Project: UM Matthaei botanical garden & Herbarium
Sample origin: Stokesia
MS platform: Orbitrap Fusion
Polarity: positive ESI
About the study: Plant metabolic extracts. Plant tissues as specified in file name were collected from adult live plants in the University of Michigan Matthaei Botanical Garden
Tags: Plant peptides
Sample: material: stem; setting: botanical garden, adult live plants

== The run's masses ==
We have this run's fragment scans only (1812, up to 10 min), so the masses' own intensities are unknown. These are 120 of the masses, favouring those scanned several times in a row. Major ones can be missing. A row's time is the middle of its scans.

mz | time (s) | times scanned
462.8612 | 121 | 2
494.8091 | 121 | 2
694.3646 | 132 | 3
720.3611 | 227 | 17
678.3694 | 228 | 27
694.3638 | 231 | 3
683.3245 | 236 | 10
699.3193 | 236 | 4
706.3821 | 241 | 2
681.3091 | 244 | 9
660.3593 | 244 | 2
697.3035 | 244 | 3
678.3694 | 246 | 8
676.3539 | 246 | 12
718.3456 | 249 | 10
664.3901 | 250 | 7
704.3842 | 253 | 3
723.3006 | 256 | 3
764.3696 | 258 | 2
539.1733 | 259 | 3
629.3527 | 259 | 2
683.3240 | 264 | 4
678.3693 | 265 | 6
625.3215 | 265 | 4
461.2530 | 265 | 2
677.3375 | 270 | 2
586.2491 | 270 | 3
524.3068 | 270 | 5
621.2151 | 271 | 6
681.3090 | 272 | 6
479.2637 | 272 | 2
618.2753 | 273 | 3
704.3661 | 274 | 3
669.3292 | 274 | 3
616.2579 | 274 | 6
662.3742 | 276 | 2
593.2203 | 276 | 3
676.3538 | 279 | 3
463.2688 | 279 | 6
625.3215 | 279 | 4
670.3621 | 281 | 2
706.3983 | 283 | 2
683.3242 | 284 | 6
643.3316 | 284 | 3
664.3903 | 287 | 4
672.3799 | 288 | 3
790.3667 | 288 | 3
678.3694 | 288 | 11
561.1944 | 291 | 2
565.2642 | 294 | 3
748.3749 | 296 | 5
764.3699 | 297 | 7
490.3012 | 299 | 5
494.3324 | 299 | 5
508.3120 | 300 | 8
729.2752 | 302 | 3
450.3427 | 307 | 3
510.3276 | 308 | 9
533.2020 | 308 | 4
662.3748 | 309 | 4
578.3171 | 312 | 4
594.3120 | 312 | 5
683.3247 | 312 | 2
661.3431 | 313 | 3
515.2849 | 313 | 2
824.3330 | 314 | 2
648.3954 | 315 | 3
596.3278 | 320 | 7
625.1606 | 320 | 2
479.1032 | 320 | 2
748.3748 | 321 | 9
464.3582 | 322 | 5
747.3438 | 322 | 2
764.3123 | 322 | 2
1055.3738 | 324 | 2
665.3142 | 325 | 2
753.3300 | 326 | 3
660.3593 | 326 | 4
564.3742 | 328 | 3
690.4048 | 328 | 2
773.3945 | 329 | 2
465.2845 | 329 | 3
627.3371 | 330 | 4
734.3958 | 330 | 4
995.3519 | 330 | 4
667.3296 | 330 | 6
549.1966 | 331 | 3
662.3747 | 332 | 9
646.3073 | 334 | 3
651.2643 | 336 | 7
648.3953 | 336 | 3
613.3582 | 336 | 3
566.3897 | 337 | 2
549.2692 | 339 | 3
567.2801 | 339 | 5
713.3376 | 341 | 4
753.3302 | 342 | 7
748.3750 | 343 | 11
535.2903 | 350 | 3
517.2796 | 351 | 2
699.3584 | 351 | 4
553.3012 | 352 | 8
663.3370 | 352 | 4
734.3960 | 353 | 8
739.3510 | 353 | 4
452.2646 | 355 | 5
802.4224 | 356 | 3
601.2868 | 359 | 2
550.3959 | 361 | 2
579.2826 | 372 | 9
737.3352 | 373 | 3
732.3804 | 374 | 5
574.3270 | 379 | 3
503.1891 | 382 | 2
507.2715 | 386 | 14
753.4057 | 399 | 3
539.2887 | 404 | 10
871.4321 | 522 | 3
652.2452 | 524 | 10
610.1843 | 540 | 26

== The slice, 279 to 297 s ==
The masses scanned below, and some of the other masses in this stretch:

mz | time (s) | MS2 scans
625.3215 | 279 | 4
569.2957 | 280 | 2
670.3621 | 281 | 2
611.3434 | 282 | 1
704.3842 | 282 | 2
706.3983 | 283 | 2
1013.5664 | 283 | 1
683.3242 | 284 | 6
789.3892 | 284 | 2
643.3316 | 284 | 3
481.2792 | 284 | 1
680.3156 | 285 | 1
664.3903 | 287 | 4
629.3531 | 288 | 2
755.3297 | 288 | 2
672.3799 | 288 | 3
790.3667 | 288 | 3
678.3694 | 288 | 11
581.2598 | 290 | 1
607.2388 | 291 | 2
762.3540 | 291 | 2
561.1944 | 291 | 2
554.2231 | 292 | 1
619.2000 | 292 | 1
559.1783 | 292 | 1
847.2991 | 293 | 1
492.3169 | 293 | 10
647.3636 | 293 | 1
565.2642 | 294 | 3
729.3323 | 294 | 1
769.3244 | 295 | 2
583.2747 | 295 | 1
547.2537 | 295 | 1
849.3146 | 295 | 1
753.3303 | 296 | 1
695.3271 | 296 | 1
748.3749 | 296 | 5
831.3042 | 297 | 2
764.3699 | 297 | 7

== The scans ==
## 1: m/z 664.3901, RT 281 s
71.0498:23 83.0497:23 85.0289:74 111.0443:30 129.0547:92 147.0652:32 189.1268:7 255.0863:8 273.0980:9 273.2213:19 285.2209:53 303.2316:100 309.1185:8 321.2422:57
Likely formula C32H54O13 ([M+NH4]+, ion C32H58NO13+). Likely class: Prenol lipids.
Annotated peaks: 71.0498 = C4H7O+ | 83.0497 = C5H7O+ | 85.0289 = C4H5O2+ | 111.0443 = C6H7O2+ | 129.0547 = C6H9O3+ | 147.0652 = C6H11O4+ | 189.1268 = C13H17O+ | 255.0863 = C12H15O6+ | 273.0980 = C12H17O7+ | 273.2213 = C19H29O+ | 285.2209 = C20H29O+ | 303.2316 = C20H31O2+ | 309.1185 = C12H21O9+ | 321.2422 = C20H33O3+

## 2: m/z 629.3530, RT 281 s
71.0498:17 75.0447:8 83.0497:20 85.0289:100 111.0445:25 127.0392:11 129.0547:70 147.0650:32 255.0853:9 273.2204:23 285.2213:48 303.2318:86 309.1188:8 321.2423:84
Elutes with scan 1, and together they fit one molecule, C32H54O13, as [M+NH4]+ there and [M+H-H2O]+ here. The ion is then C32H53O12+.
Annotated peaks: 71.0498 = C4H7O+ | 75.0447 = C3H7O2+ | 83.0497 = C5H7O+ | 85.0289 = C4H5O2+ | 111.0445 = C6H7O2+ | 127.0392 = C6H7O3+ | 129.0547 = C6H9O3+ | 147.0650 = C6H11O4+ | 255.0853 = C12H15O6+ | 273.2204 = C19H29O+ | 285.2213 = C20H29O+ | 303.2318 = C20H31O2+ | 309.1188 = C12H21O9+ | 321.2423 = C20H33O3+

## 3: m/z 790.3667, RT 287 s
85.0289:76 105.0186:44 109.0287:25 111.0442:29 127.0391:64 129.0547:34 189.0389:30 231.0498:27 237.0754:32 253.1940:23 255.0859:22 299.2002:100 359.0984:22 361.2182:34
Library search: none. Formula: undetermined. By mass alone: 129.0547 C6H9O3+, 127.0391 C6H7O3+, 111.0442 C6H7O2+, 109.0287 C6H5O2+, 105.0186 C3H5O4+, 85.0289 C4H5O2+.

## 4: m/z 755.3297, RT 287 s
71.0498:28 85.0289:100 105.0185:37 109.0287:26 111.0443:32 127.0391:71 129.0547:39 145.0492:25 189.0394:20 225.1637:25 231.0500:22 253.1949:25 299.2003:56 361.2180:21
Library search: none. Tentative formulas, best first: C33H55O19+ 0.21; C40H51O14+ 0.11. By mass alone: 129.0547 C6H9O3+, 127.0391 C6H7O3+, 111.0443 C6H7O2+, 109.0287 C6H5O2+, 105.0185 C3H5O4+, 85.0289 C4H5O2+, 71.0498 C4H7O+.

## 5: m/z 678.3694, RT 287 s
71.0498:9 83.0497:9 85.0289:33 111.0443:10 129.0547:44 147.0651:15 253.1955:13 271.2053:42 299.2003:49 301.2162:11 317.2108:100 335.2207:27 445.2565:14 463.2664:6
Likely formula C32H52O14 ([M+NH4]+, ion C32H56NO14+). Likely class: Prenol lipids.
Annotated peaks: 71.0498 = C4H7O+ | 83.0497 = C5H7O+ | 85.0289 = C4H5O2+ | 111.0443 = C6H7O2+ | 129.0547 = C6H9O3+ | 147.0651 = C6H11O4+ | 253.1955 = C19H25+ | 271.2053 = C19H27O+ | 299.2003 = C20H27O2+ | 301.2162 = C20H29O2+ | 317.2108 = C20H29O3+ | 335.2207 = C20H31O4+

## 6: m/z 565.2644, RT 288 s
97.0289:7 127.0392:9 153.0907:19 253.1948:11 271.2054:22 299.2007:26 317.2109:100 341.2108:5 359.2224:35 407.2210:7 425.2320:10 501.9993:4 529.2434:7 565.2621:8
Ion formula C29H41O11+; adduct and structure open. Likely class: Prenol lipids.
Annotated peaks: 97.0289 = C5H5O2+ | 127.0392 = C6H7O3+ | 153.0907 = C9H13O2+ | 253.1948 = C19H25+ | 271.2054 = C19H27O+ | 299.2007 = C20H27O2+ | 317.2109 = C20H29O3+ | 341.2108 = C22H29O3+ | 359.2224 = C22H31O4+ | 407.2210 = C26H31O4+ | 425.2320 = C26H33O5+ | 529.2434 = C29H37O9+ | 565.2621 = C29H41O11+ precursor

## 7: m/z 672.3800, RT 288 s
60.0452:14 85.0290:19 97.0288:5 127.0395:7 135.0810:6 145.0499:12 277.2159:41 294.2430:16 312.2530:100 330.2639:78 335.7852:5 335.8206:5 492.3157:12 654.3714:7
Likely formula C30H57NO15 ([M+H]+, ion C30H58NO15+).
Annotated peaks: 60.0452 = C2H6NO+ | 85.0290 = C4H5O2+ | 97.0288 = C5H5O2+ | 127.0395 = C6H7O3+ | 135.0810 = C9H11O+ | 145.0499 = C6H9O4+ | 277.2159 = C18H29O2+ | 294.2430 = C18H32NO2+ | 312.2530 = C18H34NO3+ | 330.2639 = C18H36NO4+ | 492.3157 = C24H46NO9+ | 654.3714 = C30H56NO14+

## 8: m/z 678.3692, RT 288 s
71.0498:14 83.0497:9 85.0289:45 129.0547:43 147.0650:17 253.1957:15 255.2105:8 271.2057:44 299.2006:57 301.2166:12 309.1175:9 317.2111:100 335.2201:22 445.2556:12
Likely formula C32H52O14 ([M+NH4]+, ion C32H56NO14+). Likely class: Prenol lipids.
Annotated peaks: 71.0498 = C4H7O+ | 83.0497 = C5H7O+ | 85.0289 = C4H5O2+ | 129.0547 = C6H9O3+ | 147.0650 = C6H11O4+ | 253.1957 = C19H25+ | 255.2105 = C19H27+ | 271.2057 = C19H27O+ | 299.2006 = C20H27O2+ | 301.2166 = C20H29O2+ | 309.1175 = C12H21O9+ | 317.2111 = C20H29O3+

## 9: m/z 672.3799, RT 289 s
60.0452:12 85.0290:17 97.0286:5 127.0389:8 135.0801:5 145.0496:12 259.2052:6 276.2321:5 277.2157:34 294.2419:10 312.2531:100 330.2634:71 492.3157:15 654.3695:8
Likely formula C30H57NO15 ([M+H]+, ion C30H58NO15+).
Annotated peaks: 60.0452 = C2H6NO+ | 85.0290 = C4H5O2+ | 97.0286 = C5H5O2+ | 127.0389 = C6H7O3+ | 135.0801 = C9H11O+ | 145.0496 = C6H9O4+ | 259.2052 = C18H27O+ | 276.2321 = C18H30NO+ | 277.2157 = C18H29O2+ | 294.2419 = C18H32NO2+ | 312.2531 = C18H34NO3+ | 330.2634 = C18H36NO4+ | 492.3157 = C24H46NO9+ | 654.3695 = C30H56NO14+

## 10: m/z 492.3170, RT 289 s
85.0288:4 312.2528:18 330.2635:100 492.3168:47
Ion formula probably C24H46NO9+. Likely class: Fatty Acyls.
Annotated peaks: 312.2528 = C18H34NO3+ | 330.2635 = C18H36NO4+ | 492.3168 = C24H46NO9+ precursor

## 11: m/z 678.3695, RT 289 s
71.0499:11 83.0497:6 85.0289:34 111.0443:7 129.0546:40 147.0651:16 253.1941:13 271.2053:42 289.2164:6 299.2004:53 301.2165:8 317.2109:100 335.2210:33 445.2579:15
Likely formula C32H52O14 ([M+NH4]+, ion C32H56NO14+). Likely class: Prenol lipids.
Annotated peaks: 71.0499 = C4H7O+ | 83.0497 = C5H7O+ | 85.0289 = C4H5O2+ | 111.0443 = C6H7O2+ | 129.0546 = C6H9O3+ | 147.0651 = C6H11O4+ | 253.1941 = C19H25+ | 271.2053 = C19H27O+ | 289.2164 = C19H29O2+ | 299.2004 = C20H27O2+ | 301.2165 = C20H29O2+ | 317.2109 = C20H29O3+ | 335.2210 = C20H31O4+

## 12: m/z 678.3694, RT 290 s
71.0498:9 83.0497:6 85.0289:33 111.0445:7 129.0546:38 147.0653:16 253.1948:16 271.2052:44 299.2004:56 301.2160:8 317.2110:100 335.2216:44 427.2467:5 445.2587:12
Likely formula C32H52O14 ([M+NH4]+, ion C32H56NO14+). Likely class: Prenol lipids.
Annotated peaks: 71.0498 = C4H7O+ | 83.0497 = C5H7O+ | 85.0289 = C4H5O2+ | 111.0445 = C6H7O2+ | 129.0546 = C6H9O3+ | 147.0653 = C6H11O4+ | 253.1948 = C19H25+ | 271.2052 = C19H27O+ | 299.2004 = C20H27O2+ | 301.2160 = C20H29O2+ | 317.2110 = C20H29O3+ | 335.2216 = C20H31O4+

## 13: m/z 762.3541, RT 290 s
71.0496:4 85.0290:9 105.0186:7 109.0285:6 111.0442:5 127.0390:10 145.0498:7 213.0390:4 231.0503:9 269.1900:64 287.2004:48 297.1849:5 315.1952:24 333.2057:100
Ion formula probably C35H56NO17+. This ion alone may not settle the call.
Annotated peaks: 85.0290 = C4H5O2+ | 105.0186 = C3H5O4+ | 109.0285 = C6H5O2+ | 111.0442 = C6H7O2+ | 127.0390 = C6H7O3+ | 145.0498 = C6H9O4+ | 231.0503 = C9H11O7+ | 269.1900 = C19H25O+ | 287.2004 = C19H27O2+ | 297.1849 = C20H25O2+ | 315.1952 = C20H27O3+ | 333.2057 = C20H29O4+

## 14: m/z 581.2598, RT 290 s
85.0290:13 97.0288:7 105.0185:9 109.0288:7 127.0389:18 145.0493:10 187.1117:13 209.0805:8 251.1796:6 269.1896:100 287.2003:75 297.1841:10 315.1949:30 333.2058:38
Likely formula C29H40O12 ([M+H]+, ion C29H41O12+).
Annotated peaks: 85.0290 = C4H5O2+ | 97.0288 = C5H5O2+ | 105.0185 = C3H5O4+ | 109.0288 = C6H5O2+ | 127.0389 = C6H7O3+ | 145.0493 = C6H9O4+ | 187.1117 = C13H15O+ | 209.0805 = C11H13O4+ | 251.1796 = C19H23+ | 269.1896 = C19H25O+ | 287.2003 = C19H27O2+ | 297.1841 = C20H25O2+ | 315.1949 = C20H27O3+ | 333.2058 = C20H29O4+

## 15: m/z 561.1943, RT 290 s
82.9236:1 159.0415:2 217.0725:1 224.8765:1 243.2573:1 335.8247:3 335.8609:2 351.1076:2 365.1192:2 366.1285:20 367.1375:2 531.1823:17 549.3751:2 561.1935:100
Likely formula C26H34O12 ([M+Na]+, ion C26H34NaO12+).
Structure candidates for C26H34O12 [M+Na]+, most likely first: COc1cc(C(=O)C(CO)Oc2ccc(CCCOC3OC(CO)C(O)C(O)C3O)cc2OC)ccc1O (in silico): 14% | other: 86%
Annotated peaks: 159.0415 = C8H8NaO2+ | 351.1076 = C17H19O8+ | 365.1192 = C16H22NaO8+ | 366.1285 = C16H23NaO8+• | 531.1823 = C25H32NaO11+ | 561.1935 = C26H34NaO12+ precursor

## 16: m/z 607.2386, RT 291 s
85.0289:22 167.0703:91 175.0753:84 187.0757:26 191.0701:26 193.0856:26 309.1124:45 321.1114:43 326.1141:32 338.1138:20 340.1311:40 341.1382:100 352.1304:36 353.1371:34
Tentatively Woorenoside II, COc1cc(C2Oc3c(OC)cc(C=CCOC4OC(CO)C(O)C(O)C4O)cc3C2COC(C)=O)cc(OC)c1OC or a related isomer (C30H38O13, [M+H]+). Likely class: 2-arylbenzofuran flavonoids.
Annotated peaks: 85.0289 = C4H5O2+ | 167.0703 = C9H11O3+ | 175.0753 = C11H11O2+ | 187.0757 = C12H11O2+ | 191.0701 = C11H11O3+ | 193.0856 = C11H13O3+ | 309.1124 = C19H17O4+ | 321.1114 = C20H17O4+ | 326.1141 = C19H18O5+• | 338.1138 = C20H18O5+• | 340.1311 = C20H20O5+• | 341.1382 = C20H21O5+ | 352.1304 = C21H20O5+• | 353.1371 = C21H21O5+

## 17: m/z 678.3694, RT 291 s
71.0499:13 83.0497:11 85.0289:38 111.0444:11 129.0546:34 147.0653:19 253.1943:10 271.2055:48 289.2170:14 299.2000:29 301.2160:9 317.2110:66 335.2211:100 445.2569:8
Likely formula C32H52O14 ([M+NH4]+, ion C32H56NO14+). Likely class: Prenol lipids.
Annotated peaks: 71.0499 = C4H7O+ | 83.0497 = C5H7O+ | 85.0289 = C4H5O2+ | 111.0444 = C6H7O2+ | 129.0546 = C6H9O3+ | 147.0653 = C6H11O4+ | 253.1943 = C19H25+ | 271.2055 = C19H27O+ | 289.2170 = C19H29O2+ | 299.2000 = C20H27O2+ | 301.2160 = C20H29O2+ | 317.2110 = C20H29O3+ | 335.2211 = C20H31O4+

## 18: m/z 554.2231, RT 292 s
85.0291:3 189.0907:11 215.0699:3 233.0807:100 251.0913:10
Level 3: related to the [M+NH4]+ ion of Isolariciresinol 9'-O-glucoside, COc1cc(C2c3cc(O)c(OC)cc3CC(CO)C2COC2OC(CO)C(O)C(O)C2O)ccc1O, with +O -H2 (+13.9793 Da). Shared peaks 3, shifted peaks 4. Ion C26H36NO12+, neutral C26H32O12. Treat the relationship as a lead only.
Annotated peaks: 189.0907 = C12H13O2+ | 215.0699 = C13H11O3+ | 233.0807 = C13H13O4+ | 251.0913 = C13H15O5+

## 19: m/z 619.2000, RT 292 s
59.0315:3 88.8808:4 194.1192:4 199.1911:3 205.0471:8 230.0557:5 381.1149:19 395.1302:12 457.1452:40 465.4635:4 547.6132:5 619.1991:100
Likely formula C28H36O14 ([M+Na]+, ion C28H36NaO14+). Likely class: Lignan glycosides.
Structure candidates for C28H36O14 [M+Na]+, most likely first: COc1cc(C=CC=O)cc(OC)c1OC(CO)C(O)c1cc(OC)c(OC2OC(CO)C(O)C(O)C2O)c(OC)c1 (in silico): 11% | other: 89%
Annotated peaks: 205.0471 = C9H10NaO4+ | 230.0557 = C11H11NaO4+• | 381.1149 = C16H22NaO9+ | 395.1302 = C17H24NaO9+ | 457.1452 = C22H26NaO9+ | 619.1991 = C28H36NaO14+ precursor

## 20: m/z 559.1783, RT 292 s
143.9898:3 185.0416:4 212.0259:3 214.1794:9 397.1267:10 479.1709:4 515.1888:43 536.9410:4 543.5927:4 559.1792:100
Elutes with scan 18, and the two masses fit one molecule, C26H32O12, as [M+NH4]+ there and [M+Na]+ here. So this ion is probably C26H32NaO12+.
Annotated peaks: 185.0416 = C6H10NaO5+ | 397.1267 = C20H22NaO7+ | 515.1888 = C25H32NaO10+ | 559.1792 = C26H32NaO12+ precursor

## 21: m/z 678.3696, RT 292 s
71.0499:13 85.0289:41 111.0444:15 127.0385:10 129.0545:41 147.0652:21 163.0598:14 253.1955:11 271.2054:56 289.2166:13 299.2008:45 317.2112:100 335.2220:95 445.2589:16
Likely formula C32H52O14 ([M+NH4]+, ion C32H56NO14+). Likely class: Prenol lipids.
Annotated peaks: 71.0499 = C4H7O+ | 85.0289 = C4H5O2+ | 111.0444 = C6H7O2+ | 127.0385 = C6H7O3+ | 129.0545 = C6H9O3+ | 147.0652 = C6H11O4+ | 163.0598 = C6H11O5+ | 253.1955 = C19H25+ | 271.2054 = C19H27O+ | 289.2166 = C19H29O2+ | 299.2008 = C20H27O2+ | 317.2112 = C20H29O3+ | 335.2220 = C20H31O4+

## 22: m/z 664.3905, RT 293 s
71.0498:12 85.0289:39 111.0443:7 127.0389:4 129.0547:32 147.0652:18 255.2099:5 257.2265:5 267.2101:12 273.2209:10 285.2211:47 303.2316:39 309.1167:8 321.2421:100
Likely formula C32H54O13 ([M+NH4]+, ion C32H58NO13+). Likely class: Prenol lipids.
Annotated peaks: 71.0498 = C4H7O+ | 85.0289 = C4H5O2+ | 111.0443 = C6H7O2+ | 127.0389 = C6H7O3+ | 129.0547 = C6H9O3+ | 147.0652 = C6H11O4+ | 255.2099 = C19H27+ | 257.2265 = C19H29+ | 267.2101 = C20H27+ | 273.2209 = C19H29O+ | 285.2211 = C20H29O+ | 303.2316 = C20H31O2+ | 321.2421 = C20H33O3+

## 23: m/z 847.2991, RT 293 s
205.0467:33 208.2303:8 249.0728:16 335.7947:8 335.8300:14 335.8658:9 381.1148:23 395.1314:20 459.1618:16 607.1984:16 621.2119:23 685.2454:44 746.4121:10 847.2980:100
Ion formula probably C40H48N4NaO15+. This ion alone may not settle the call.
Annotated peaks: 607.1984 = C27H36NaO14+ | 847.2980 = C40H48N4NaO15+ precursor

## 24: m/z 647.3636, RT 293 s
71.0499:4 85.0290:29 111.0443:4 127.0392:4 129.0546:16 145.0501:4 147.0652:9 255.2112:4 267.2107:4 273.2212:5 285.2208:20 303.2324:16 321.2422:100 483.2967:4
Likely formula C32H54O13 ([M+H]+, ion C32H55O13+). Likely class: Prenol lipids.
Annotated peaks: 85.0290 = C4H5O2+ | 129.0546 = C6H9O3+ | 147.0652 = C6H11O4+ | 267.2107 = C20H27+ | 273.2212 = C19H29O+ | 285.2208 = C20H29O+ | 303.2324 = C20H31O2+ | 321.2422 = C20H33O3+ | 483.2967 = C26H43O8+

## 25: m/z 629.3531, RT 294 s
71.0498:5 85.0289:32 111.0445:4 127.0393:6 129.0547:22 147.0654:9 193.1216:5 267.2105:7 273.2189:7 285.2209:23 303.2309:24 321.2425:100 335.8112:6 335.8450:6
This mass peaks at the same time as that of scan 1, and together they fit one molecule, C32H54O13, as [M+NH4]+ there and [M+H-H2O]+ here. The ion is then C32H53O12+.
Annotated peaks: 71.0498 = C4H7O+ | 85.0289 = C4H5O2+ | 111.0445 = C6H7O2+ | 127.0393 = C6H7O3+ | 129.0547 = C6H9O3+ | 147.0654 = C6H11O4+ | 193.1216 = C12H17O2+ | 267.2105 = C20H27+ | 285.2209 = C20H29O+ | 303.2309 = C20H31O2+ | 321.2425 = C20H33O3+

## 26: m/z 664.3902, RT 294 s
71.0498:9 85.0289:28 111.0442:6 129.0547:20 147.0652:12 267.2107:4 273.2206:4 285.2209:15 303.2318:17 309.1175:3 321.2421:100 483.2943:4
Likely formula C32H54O13 ([M+NH4]+, ion C32H58NO13+). Likely class: Prenol lipids.
Annotated peaks: 71.0498 = C4H7O+ | 85.0289 = C4H5O2+ | 111.0442 = C6H7O2+ | 129.0547 = C6H9O3+ | 147.0652 = C6H11O4+ | 273.2206 = C19H29O+ | 285.2209 = C20H29O+ | 303.2318 = C20H31O2+ | 321.2421 = C20H33O3+

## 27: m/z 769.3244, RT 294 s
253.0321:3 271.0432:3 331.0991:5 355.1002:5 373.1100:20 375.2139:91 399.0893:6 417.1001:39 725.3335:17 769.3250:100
Likely formula C35H54O17 ([M+Na]+, ion C35H54NaO17+). This ion alone may not settle the call.
Annotated peaks: 331.0991 = C12H20NaO9+ | 355.1002 = C14H20NaO9+ | 373.1100 = C14H22NaO10+ | 375.2139 = C20H32NaO5+ | 399.0893 = C15H20NaO11+ | 417.1001 = C15H22NaO12+ | 725.3335 = C34H54NaO15+ | 769.3250 = C35H54NaO17+ precursor

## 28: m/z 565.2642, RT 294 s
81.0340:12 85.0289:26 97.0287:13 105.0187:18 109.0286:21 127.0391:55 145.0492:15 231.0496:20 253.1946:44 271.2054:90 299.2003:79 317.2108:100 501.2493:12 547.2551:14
Likely formula C29H40O11 ([M+H]+, ion C29H41O11+). Likely class: Prenol lipids.
Annotated peaks: 81.0340 = C5H5O+ | 85.0289 = C4H5O2+ | 97.0287 = C5H5O2+ | 105.0187 = C3H5O4+ | 109.0286 = C6H5O2+ | 127.0391 = C6H7O3+ | 145.0492 = C6H9O4+ | 231.0496 = C9H11O7+ | 253.1946 = C19H25+ | 271.2054 = C19H27O+ | 299.2003 = C20H27O2+ | 317.2108 = C20H29O3+ | 501.2493 = C28H37O8+ | 547.2551 = C29H39O10+

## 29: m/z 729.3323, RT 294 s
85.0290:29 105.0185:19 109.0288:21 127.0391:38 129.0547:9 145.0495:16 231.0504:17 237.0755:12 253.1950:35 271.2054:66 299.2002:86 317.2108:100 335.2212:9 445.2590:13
Ion formula probably C35H53O16+.
Structure candidates for C35H52O16 [M+H]+, most likely first: C=C1CC23CCC4C(C)(C(=O)OC5OC(COC(=O)CC(=O)O)C(O)C(O)C5O)CCCC4(C)C2CCC1(OC1OC(CO)C(O)C(O)C1O)C3: 20% | other: 80%
Annotated peaks: 85.0290 = C4H5O2+ | 105.0185 = C3H5O4+ | 109.0288 = C6H5O2+ | 127.0391 = C6H7O3+ | 129.0547 = C6H9O3+ | 145.0495 = C6H9O4+ | 231.0504 = C9H11O7+ | 237.0755 = C12H13O5+ | 253.1950 = C19H25+ | 271.2054 = C19H27O+ | 299.2002 = C20H27O2+ | 317.2108 = C20H29O3+ | 335.2212 = C20H31O4+ | 445.2590 = C26H37O6+

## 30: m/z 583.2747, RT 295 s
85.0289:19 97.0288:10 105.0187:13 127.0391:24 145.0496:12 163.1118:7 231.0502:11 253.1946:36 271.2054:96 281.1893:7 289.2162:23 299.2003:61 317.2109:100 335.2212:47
Ion formula probably C29H43O12+.
Annotated peaks: 85.0289 = C4H5O2+ | 97.0288 = C5H5O2+ | 105.0187 = C3H5O4+ | 127.0391 = C6H7O3+ | 145.0496 = C6H9O4+ | 163.1118 = C11H15O+ | 231.0502 = C9H11O7+ | 253.1946 = C19H25+ | 271.2054 = C19H27O+ | 281.1893 = C20H25O+ | 289.2162 = C19H29O2+ | 299.2003 = C20H27O2+ | 317.2109 = C20H29O3+ | 335.2212 = C20H31O4+

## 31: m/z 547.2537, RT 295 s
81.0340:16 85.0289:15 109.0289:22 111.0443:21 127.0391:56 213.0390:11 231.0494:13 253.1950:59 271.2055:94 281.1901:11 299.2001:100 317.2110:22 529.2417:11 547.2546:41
Comes out with scan 28, and together they fit one molecule, C29H40O11, as [M+H]+ there and [M+H-H2O]+ here. So this ion is probably C29H39O10+.
Annotated peaks: 81.0340 = C5H5O+ | 85.0289 = C4H5O2+ | 109.0289 = C6H5O2+ | 111.0443 = C6H7O2+ | 127.0391 = C6H7O3+ | 213.0390 = C9H9O6+ | 231.0494 = C9H11O7+ | 253.1950 = C19H25+ | 271.2055 = C19H27O+ | 281.1901 = C20H25O+ | 299.2001 = C20H27O2+ | 317.2110 = C20H29O3+ | 529.2417 = C29H37O9+ | 547.2546 = C29H39O10+ precursor

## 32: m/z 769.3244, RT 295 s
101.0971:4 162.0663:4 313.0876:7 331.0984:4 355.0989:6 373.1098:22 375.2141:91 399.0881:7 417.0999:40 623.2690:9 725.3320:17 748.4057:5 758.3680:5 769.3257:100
Likely formula C35H54O17 ([M+Na]+, ion C35H54NaO17+). This ion alone may not settle the call.
Annotated peaks: 101.0971 = C6H13O+ | 313.0876 = C21H13O3+ | 331.0984 = C21H15O4+ | 355.0989 = C14H20NaO9+ | 373.1098 = C14H22NaO10+ | 375.2141 = C20H32NaO5+ | 417.0999 = C15H22NaO12+ | 623.2690 = C29H44NaO13+ | 769.3257 = C35H54NaO17+ precursor

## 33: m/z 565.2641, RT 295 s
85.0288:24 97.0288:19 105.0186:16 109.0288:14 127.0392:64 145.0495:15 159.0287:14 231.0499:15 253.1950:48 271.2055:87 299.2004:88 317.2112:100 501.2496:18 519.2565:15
Likely formula C29H40O11 ([M+H]+, ion C29H41O11+). Likely class: Prenol lipids.
Annotated peaks: 85.0288 = C4H5O2+ | 97.0288 = C5H5O2+ | 105.0186 = C3H5O4+ | 109.0288 = C6H5O2+ | 127.0392 = C6H7O3+ | 145.0495 = C6H9O4+ | 159.0287 = C6H7O5+ | 231.0499 = C9H11O7+ | 253.1950 = C19H25+ | 271.2055 = C19H27O+ | 299.2004 = C20H27O2+ | 317.2112 = C20H29O3+ | 501.2496 = C28H37O8+

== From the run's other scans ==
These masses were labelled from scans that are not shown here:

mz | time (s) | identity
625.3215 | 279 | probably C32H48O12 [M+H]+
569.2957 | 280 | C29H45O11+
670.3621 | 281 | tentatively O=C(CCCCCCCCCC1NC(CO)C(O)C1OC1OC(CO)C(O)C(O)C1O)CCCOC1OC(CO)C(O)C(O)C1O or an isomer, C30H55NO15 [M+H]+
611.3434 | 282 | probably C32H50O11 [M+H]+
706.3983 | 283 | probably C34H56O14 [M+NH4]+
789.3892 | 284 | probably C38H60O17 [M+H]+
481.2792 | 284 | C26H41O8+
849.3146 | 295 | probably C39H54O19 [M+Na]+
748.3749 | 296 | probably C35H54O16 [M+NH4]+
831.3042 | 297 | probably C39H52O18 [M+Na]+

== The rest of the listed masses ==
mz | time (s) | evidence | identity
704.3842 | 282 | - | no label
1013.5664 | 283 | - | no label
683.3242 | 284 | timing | probably [M+Na]+ of the molecule that gives 678.3694 (C32H52O14)
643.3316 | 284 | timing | probably [M+H-H2O]+ of the molecule that gives 678.3694 (C32H52O14)
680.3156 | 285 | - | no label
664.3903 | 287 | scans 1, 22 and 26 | probably C32H54O13 [M+NH4]+
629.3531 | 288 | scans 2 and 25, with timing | probably [M+H-H2O]+ of the molecule that gives 664.3903 (C32H54O13)
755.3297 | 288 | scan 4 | no label
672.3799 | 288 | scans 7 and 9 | probably C30H57NO15 [M+H]+
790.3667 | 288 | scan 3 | no label
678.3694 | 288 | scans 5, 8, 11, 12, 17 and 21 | probably C32H52O14 [M+NH4]+
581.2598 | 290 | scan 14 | probably C29H40O12 [M+H]+
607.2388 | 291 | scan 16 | tentatively Woorenoside II or an isomer, C30H38O13 [M+H]+
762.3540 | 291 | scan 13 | tentatively C35H56NO17+
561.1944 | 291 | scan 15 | probably C26H34O12 [M+Na]+
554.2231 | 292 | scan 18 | probably C26H32O12 [M+NH4]+
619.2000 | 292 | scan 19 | probably C28H36O14 [M+Na]+
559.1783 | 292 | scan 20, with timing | probably [M+Na]+ of the molecule that gives 554.2231 (C26H32O12)
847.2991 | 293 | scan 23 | tentatively C40H48N4NaO15+
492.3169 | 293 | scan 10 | tentatively C24H46NO9+
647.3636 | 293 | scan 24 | probably C32H54O13 [M+H]+
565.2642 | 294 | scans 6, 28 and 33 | probably C29H40O11 [M+H]+
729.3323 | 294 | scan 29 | tentatively C35H53O16+
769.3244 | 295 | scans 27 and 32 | probably C35H54O17 [M+Na]+
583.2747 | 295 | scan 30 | tentatively C29H43O12+
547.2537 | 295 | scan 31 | C29H39O10+
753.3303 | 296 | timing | probably [M+Na]+ of the molecule that gives 748.3749 (C35H54O16)
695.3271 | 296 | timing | probably [M+H-2H2O]+ of the molecule that gives 748.3749 (C35H54O16)
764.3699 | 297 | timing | probably [M+NH4]+ of the molecule that gives 769.3244 (C35H54O17)

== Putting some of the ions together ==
- At 287 s, 2 masses probably come from one molecule, C32H54O13: 664.3903 [M+NH4]+ and 629.3531 [M+H-H2O]+.
- At 288 s, 3 masses probably come from one molecule, C32H52O14: 678.3694 [M+NH4]+, 683.3242 [M+Na]+ and 643.3316 [M+H-H2O]+.
- At 292 s, 2 masses probably come from one molecule, C26H32O12: 554.2231 [M+NH4]+ and 559.1783 [M+Na]+.
- At 295 s, 2 masses probably come from one molecule, C35H54O17: 769.3244 [M+Na]+ and 764.3699 [M+NH4]+.
- At 296 s, 3 masses probably come from one molecule, C35H54O16: 748.3749 [M+NH4]+, 753.3303 [M+Na]+ and 695.3271 [M+H-2H2O]+.